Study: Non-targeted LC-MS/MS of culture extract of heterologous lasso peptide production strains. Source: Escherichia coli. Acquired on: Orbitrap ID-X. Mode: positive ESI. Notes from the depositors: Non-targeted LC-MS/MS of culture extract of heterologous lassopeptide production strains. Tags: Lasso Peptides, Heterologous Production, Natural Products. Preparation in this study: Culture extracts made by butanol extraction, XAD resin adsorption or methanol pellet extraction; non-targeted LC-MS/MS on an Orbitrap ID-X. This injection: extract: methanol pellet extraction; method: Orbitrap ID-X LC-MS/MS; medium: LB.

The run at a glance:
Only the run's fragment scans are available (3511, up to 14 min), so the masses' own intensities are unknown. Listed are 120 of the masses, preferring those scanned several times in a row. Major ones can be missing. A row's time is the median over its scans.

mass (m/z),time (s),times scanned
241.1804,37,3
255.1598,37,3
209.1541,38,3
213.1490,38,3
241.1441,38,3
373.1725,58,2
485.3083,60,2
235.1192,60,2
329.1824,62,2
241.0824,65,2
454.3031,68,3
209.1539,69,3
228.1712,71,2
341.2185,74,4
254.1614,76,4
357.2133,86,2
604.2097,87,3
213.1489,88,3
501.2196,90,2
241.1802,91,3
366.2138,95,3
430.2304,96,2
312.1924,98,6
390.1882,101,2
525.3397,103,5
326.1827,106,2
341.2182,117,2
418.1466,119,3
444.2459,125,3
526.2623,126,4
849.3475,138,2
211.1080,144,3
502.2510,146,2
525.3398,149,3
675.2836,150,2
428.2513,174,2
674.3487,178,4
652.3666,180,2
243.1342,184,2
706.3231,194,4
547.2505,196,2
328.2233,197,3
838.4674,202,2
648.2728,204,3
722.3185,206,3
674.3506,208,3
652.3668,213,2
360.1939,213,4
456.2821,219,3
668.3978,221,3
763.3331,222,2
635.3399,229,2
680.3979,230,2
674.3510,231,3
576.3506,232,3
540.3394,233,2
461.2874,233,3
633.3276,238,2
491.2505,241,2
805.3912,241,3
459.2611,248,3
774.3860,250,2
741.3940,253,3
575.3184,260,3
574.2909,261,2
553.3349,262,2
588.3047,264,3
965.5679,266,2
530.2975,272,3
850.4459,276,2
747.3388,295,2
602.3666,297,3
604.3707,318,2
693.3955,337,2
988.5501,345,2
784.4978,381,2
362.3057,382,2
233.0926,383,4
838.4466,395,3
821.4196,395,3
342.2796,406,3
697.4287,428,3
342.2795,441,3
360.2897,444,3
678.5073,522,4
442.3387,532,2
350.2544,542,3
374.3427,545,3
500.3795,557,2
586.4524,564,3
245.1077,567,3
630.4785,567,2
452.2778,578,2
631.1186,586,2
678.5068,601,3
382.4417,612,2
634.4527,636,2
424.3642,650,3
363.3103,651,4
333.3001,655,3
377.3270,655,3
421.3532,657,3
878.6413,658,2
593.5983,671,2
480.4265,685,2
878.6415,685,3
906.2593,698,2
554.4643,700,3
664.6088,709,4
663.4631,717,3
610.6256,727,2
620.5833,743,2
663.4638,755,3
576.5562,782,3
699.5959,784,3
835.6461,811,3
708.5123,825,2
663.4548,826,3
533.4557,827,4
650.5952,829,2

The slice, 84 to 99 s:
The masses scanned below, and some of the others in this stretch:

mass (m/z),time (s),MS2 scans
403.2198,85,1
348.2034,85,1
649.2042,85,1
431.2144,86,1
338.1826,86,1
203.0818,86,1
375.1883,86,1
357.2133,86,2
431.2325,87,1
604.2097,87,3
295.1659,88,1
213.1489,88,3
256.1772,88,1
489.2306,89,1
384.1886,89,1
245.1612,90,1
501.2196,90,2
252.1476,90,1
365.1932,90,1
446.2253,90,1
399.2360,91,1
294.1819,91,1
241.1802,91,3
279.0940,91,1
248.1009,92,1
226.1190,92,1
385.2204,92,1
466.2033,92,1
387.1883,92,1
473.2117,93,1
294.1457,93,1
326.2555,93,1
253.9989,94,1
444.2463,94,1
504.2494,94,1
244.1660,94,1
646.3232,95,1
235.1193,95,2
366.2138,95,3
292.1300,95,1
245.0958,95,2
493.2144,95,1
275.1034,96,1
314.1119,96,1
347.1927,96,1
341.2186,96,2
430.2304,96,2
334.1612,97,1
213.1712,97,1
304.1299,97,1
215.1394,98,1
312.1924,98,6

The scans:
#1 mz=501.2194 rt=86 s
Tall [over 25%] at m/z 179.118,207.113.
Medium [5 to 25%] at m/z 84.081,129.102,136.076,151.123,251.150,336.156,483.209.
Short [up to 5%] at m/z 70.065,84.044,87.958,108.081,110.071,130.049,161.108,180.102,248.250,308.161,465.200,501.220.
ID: Tentative formulas, best first: C21H33N4O10+, score 0.52. Top candidate: [M+H]+ of C21H32N4O10. Under C21H33N4O10+: fragments: 207.113 C11H15N2O2+, 179.118 C10H15N2O+. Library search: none.

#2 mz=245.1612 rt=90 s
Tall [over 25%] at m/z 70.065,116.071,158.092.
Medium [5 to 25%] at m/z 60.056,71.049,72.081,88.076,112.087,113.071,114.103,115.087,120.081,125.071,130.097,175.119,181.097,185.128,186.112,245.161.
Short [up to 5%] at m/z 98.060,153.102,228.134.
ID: Assigned product ions: 158.092 C6H12N3O2+, 116.071 C5H10NO2+, 115.087 C5H11N2O+, 70.065 C4H8N+. Putatively C4:0 N-Acyl Arginine (C10H20N4O3, [M+H]+): CCCC(=O)NC(CCCN=C(N)N)C(=O)O

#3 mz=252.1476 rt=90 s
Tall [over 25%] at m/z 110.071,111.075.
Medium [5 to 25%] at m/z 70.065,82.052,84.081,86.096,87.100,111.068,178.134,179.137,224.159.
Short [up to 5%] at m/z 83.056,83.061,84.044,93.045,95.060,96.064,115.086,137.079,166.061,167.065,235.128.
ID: Low-mass fragments fit 110.071 C5H8N3+, 86.096 C5H12N+, 84.081 C5H10N+, 70.065 C4H8N+. Possible markers: 110.071 (histidine immonium), 86.096 (leucine or isoleucine immonium). No formula scored well. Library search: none.

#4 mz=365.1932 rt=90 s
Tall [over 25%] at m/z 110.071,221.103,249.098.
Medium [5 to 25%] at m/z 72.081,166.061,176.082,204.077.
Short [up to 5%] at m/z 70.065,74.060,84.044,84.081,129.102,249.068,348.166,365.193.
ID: Level 3: related to the [M+H]+ ion of Thyrotropin releasing hormone, N=C(O)C1CCCN1C(=O)C(Cc1cnc[nH]1)N=C(O)C1CCC(O)=N1, with +H2 (+2.0157 Da). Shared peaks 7, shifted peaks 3. Ion C16H25N6O4+, neutral C16H24N6O4. Likely change: two more hydrogens (a reduced form). The formula is firmer than the structure.

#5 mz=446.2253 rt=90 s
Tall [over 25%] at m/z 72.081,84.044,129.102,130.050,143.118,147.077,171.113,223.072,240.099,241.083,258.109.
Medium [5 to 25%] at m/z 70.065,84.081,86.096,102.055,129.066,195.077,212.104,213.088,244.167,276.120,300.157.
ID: Peaks explained: 258.109 C10H16N3O5+, 241.083 C10H13N2O5+, 143.118 C7H15N2O+, 84.044 C4H6NO+. C18H32N5O8+; most likely C18H31N5O8 as [M+H]+. No structure assigned.

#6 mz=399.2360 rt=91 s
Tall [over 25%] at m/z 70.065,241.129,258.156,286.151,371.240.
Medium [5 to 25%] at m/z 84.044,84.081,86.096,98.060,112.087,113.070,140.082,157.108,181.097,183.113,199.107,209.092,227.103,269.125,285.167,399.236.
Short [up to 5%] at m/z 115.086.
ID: Precursor loses CO to 371.240. Fragment formulas: 286.151 C11H20N5O4+, 70.065 C4H8N+. Tentative composition C17H31N6O5+.

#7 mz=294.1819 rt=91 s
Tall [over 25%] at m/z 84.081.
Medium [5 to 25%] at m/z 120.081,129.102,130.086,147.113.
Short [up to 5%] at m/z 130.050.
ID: Fragment formulas: 129.102 C6H13N2O+, 120.081 C8H10N+, 84.081 C5H10N+. [M+H]+ of C15H23N3O3; a weak lead is Lysylphenylalanine, NCCCCC(N)C(=O)NC(Cc1ccccc1)C(=O)O or something close to it.

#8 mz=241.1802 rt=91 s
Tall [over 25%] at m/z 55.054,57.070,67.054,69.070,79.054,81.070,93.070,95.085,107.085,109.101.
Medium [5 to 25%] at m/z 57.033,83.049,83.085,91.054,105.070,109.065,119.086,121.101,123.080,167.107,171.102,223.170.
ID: Fragment formulas: 95.085 C7H11+, 81.070 C6H9+, 67.054 C5H7+, 55.054 C4H7+. Formula only (level 4): ion C14H25O3+; adduct uncertain.

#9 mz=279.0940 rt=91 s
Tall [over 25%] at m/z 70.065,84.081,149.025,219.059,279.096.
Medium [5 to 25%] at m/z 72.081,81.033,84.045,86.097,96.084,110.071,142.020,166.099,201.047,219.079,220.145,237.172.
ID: Precursor loses C6H6 to 201.047. Low-mass fragments fit 86.097 C5H12N+, 84.081 C5H10N+, 84.045 C4H6NO+, 72.081 C4H10N+, 70.065 C4H8N+. Possible markers: 84.081 (lysine or pipecolate immonium), 70.065 (proline immonium). No formula scored well. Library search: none.

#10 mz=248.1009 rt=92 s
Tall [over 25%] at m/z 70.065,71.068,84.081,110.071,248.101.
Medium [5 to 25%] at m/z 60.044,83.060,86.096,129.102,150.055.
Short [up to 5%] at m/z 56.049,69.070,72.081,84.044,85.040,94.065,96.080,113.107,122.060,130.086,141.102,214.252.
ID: C10H15N3NaO3+; most likely C10H15N3O3 as [M+Na]+. No structure assigned. This ion alone may not settle the call.

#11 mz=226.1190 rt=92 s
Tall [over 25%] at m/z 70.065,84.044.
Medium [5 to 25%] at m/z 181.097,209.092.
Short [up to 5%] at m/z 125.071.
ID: Elutes with scan 10, and the two masses fit one molecule, C10H15N3O3, as [M+Na]+ there and [M+H]+ here. The ion is then C10H16N3O3+.

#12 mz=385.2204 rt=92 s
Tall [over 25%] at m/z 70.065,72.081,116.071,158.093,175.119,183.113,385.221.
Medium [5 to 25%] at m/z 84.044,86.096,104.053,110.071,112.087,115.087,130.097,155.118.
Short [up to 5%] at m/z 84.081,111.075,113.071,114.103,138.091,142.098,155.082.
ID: Fragment formulas: 183.113 C9H15N2O2+, 175.119 C6H15N4O2+, 158.093 C6H12N3O2+, 70.065 C4H8N+. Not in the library, but it fragments like Pyroglutamylisoleucylarginine (CCC(C)C(NC(=O)C1CCC(=O)N1)C(=O)NC(CCCN=C(N)N)C(=O)O) offset by -14.0157 = -CH2. 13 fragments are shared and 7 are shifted. Ion C16H29N6O5+, neutral C16H28N6O5. Probably one CH2 fewer (demethylated form or lower homolog); the site is not known. Treat the relationship as a lead only.

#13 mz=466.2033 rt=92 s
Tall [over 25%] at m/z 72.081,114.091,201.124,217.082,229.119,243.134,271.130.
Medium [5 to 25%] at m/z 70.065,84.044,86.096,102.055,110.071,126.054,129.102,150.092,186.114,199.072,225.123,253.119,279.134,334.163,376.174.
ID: Low-mass fragments fit 114.091 C6H12NO+, 86.096 C5H12N+, 84.044 C4H6NO+, 72.081 C4H10N+, 70.065 C4H8N+. Possible markers: 86.096 (leucine or isoleucine immonium). No formula scored well. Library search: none.

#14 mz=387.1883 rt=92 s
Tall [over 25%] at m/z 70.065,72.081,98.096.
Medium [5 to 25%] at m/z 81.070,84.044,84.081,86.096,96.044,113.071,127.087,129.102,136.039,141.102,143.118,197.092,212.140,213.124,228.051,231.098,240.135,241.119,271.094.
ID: Assigned product ions: 98.096 C6H12N+, 72.081 C4H10N+, 70.065 C4H8N+. The ion is C16H27N4O7+.

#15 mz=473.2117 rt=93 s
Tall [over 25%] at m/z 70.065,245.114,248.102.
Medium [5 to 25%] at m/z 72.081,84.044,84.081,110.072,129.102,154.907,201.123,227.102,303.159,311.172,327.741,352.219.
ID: Comes out with scan 10, and the two masses fit one molecule, C10H15N3O3, as [M+Na]+ there and [2M+Na]+ here. The ion is then C20H30N6NaO6+.

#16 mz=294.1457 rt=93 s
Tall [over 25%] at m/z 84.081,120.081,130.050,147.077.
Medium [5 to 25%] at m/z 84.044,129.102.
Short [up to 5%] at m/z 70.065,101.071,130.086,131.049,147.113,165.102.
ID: Fragment formulas: 120.081 C8H10N+, 84.081 C5H10N+. C14H19N3O4, [M+H]+: Phe-Gln or an isomer (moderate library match). NC(=O)CCC(NC(=O)C(N)Cc1ccccc1)C(=O)O

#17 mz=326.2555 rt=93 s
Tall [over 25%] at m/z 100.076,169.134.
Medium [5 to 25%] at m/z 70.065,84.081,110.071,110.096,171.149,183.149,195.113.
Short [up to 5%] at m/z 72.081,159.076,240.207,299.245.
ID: Low-mass fragments fit 171.149 C9H19N2O+, 169.134 C9H17N2O+, 110.096 C7H12N+, 100.076 C5H10NO+, 70.065 C4H8N+. Tentative formulas, best first: C16H32N5O2+, score 0.41. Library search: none.

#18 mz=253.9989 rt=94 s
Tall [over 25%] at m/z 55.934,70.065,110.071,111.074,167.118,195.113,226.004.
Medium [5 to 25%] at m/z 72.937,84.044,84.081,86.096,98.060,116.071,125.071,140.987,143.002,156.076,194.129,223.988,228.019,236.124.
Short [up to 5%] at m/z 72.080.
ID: Precursor loses CO to 226.004, CH2O to 223.988. No formula scored well. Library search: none.

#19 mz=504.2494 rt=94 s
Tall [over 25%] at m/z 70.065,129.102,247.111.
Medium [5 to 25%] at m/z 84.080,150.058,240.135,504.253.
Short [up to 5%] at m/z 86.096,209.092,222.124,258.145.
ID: Peaks explained: 240.135 C11H18N3O3+, 129.102 C6H13N2O+, 84.080 C5H10N+, 70.065 C4H8N+. The ion is C21H38N5O7S+.

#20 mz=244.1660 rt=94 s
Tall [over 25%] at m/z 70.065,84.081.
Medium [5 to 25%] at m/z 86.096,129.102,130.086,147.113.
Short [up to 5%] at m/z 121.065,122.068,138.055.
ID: Peaks explained: 86.096 C5H12N+, 84.081 C5H10N+, 70.065 C4H8N+. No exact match. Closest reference: H-Pro-Val-OH, CC(C)C(NC(=O)C1CCCN1)C(=O)O ([M+H]+ 215.1390), shifted by +29.0265 (+CH3N). 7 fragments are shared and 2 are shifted. Ion C11H22N3O3+, neutral C11H21N3O3. The link is tentative.

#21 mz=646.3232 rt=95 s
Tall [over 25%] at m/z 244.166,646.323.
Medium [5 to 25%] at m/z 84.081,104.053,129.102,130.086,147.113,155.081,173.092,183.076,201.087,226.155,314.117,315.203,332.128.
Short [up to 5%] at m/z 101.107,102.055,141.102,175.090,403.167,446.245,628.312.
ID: Assigned ions: 244.166 C11H22N3O3+, 226.155 C11H20N3O2+, 201.087 C8H13N2O4+. Likely CSCCC(NC(=O)C(C)NC(=O)C(N)CCC(=O)O)C(=O)NC(C)C(=O)N1CCCC1C(=O)NC(CCCCN)C(=O)O or a close isomer (C27H47N7O9S, [M+H]+).

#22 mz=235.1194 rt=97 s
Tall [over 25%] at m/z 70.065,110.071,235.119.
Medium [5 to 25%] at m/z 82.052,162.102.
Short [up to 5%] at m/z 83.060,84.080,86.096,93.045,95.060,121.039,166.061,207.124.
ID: Diagnostic: 110.071 histidine immonium, 70.065 pyrrolinium (proline/pyrrolidine immonium). C11H14N4O2, seen as [M+H]+. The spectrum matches Cyclo(his-pro), O=C1NC(Cc2cnc[nH]2)C(=O)N2CCCC12 (MSI level 2).

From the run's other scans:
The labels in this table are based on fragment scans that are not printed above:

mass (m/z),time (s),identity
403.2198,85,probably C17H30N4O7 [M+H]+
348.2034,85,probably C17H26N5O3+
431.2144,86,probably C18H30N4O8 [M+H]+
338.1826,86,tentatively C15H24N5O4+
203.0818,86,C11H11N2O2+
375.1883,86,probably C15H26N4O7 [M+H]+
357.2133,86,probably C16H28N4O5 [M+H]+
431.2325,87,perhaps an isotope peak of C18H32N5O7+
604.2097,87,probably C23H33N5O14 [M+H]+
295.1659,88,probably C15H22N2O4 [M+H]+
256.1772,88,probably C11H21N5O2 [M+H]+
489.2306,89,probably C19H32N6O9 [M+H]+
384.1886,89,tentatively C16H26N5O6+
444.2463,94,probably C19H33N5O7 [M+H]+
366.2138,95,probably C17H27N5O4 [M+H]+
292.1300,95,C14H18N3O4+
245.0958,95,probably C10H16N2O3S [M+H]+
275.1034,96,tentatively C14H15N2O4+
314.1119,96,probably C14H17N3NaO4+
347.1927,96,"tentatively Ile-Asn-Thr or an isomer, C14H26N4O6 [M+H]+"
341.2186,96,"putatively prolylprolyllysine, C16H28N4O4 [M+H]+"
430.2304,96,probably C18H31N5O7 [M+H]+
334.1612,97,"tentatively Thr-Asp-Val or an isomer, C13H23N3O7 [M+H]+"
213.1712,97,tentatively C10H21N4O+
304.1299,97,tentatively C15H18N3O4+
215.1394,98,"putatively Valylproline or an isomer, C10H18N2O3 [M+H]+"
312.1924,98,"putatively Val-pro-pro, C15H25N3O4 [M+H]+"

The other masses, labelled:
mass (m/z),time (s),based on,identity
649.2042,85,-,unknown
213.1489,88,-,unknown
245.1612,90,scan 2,"putatively C4:0 N-Acyl Arginine, C10H20N4O3 [M+H]+"
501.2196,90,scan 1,unknown
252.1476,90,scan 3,unknown
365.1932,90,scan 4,probably C16H24N6O4 [M+H]+
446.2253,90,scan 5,probably C18H31N5O8 [M+H]+
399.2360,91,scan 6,tentatively C17H31N6O5+
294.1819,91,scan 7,"tentatively Lysylphenylalanine or an isomer, C15H23N3O3 [M+H]+"
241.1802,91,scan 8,C14H25O3+
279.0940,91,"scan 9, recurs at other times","unknown (perhaps background, or a peak's tail)"
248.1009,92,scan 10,probably C10H15N3O3 [M+Na]+
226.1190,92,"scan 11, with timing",probably [M+H]+ of the molecule that gives 248.1009 (C10H15N3O3)
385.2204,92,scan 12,C16H29N6O5+
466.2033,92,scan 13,unknown
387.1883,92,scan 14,C16H27N4O7+
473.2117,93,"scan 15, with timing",probably [2M+Na]+ of the molecule that gives 248.1009 (C10H15N3O3)
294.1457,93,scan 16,"tentatively Phe-Gln or an isomer, C14H19N3O4 [M+H]+"
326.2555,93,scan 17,unknown
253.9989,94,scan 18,unknown
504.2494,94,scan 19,C21H38N5O7S+
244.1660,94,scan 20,probably C11H21N3O3 [M+H]+
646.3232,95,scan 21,"likely CSCCC(NC(=O)C(C)NC(=O)C(N)CCC(=O)O)C(=O)NC(C)C(=O)N1CCCC1C(=O)NC(CCCCN)C(=O)O or an isomer, C27H47N7O9S [M+H]+"
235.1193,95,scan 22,"putatively Cyclo(his-pro), C11H14N4O2 [M+H]+"
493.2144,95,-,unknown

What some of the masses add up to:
- At 92 s, 3 masses probably come from one molecule, C10H15N3O3: 248.1009 [M+Na]+, 226.1190 [M+H]+ and 473.2117 [2M+Na]+.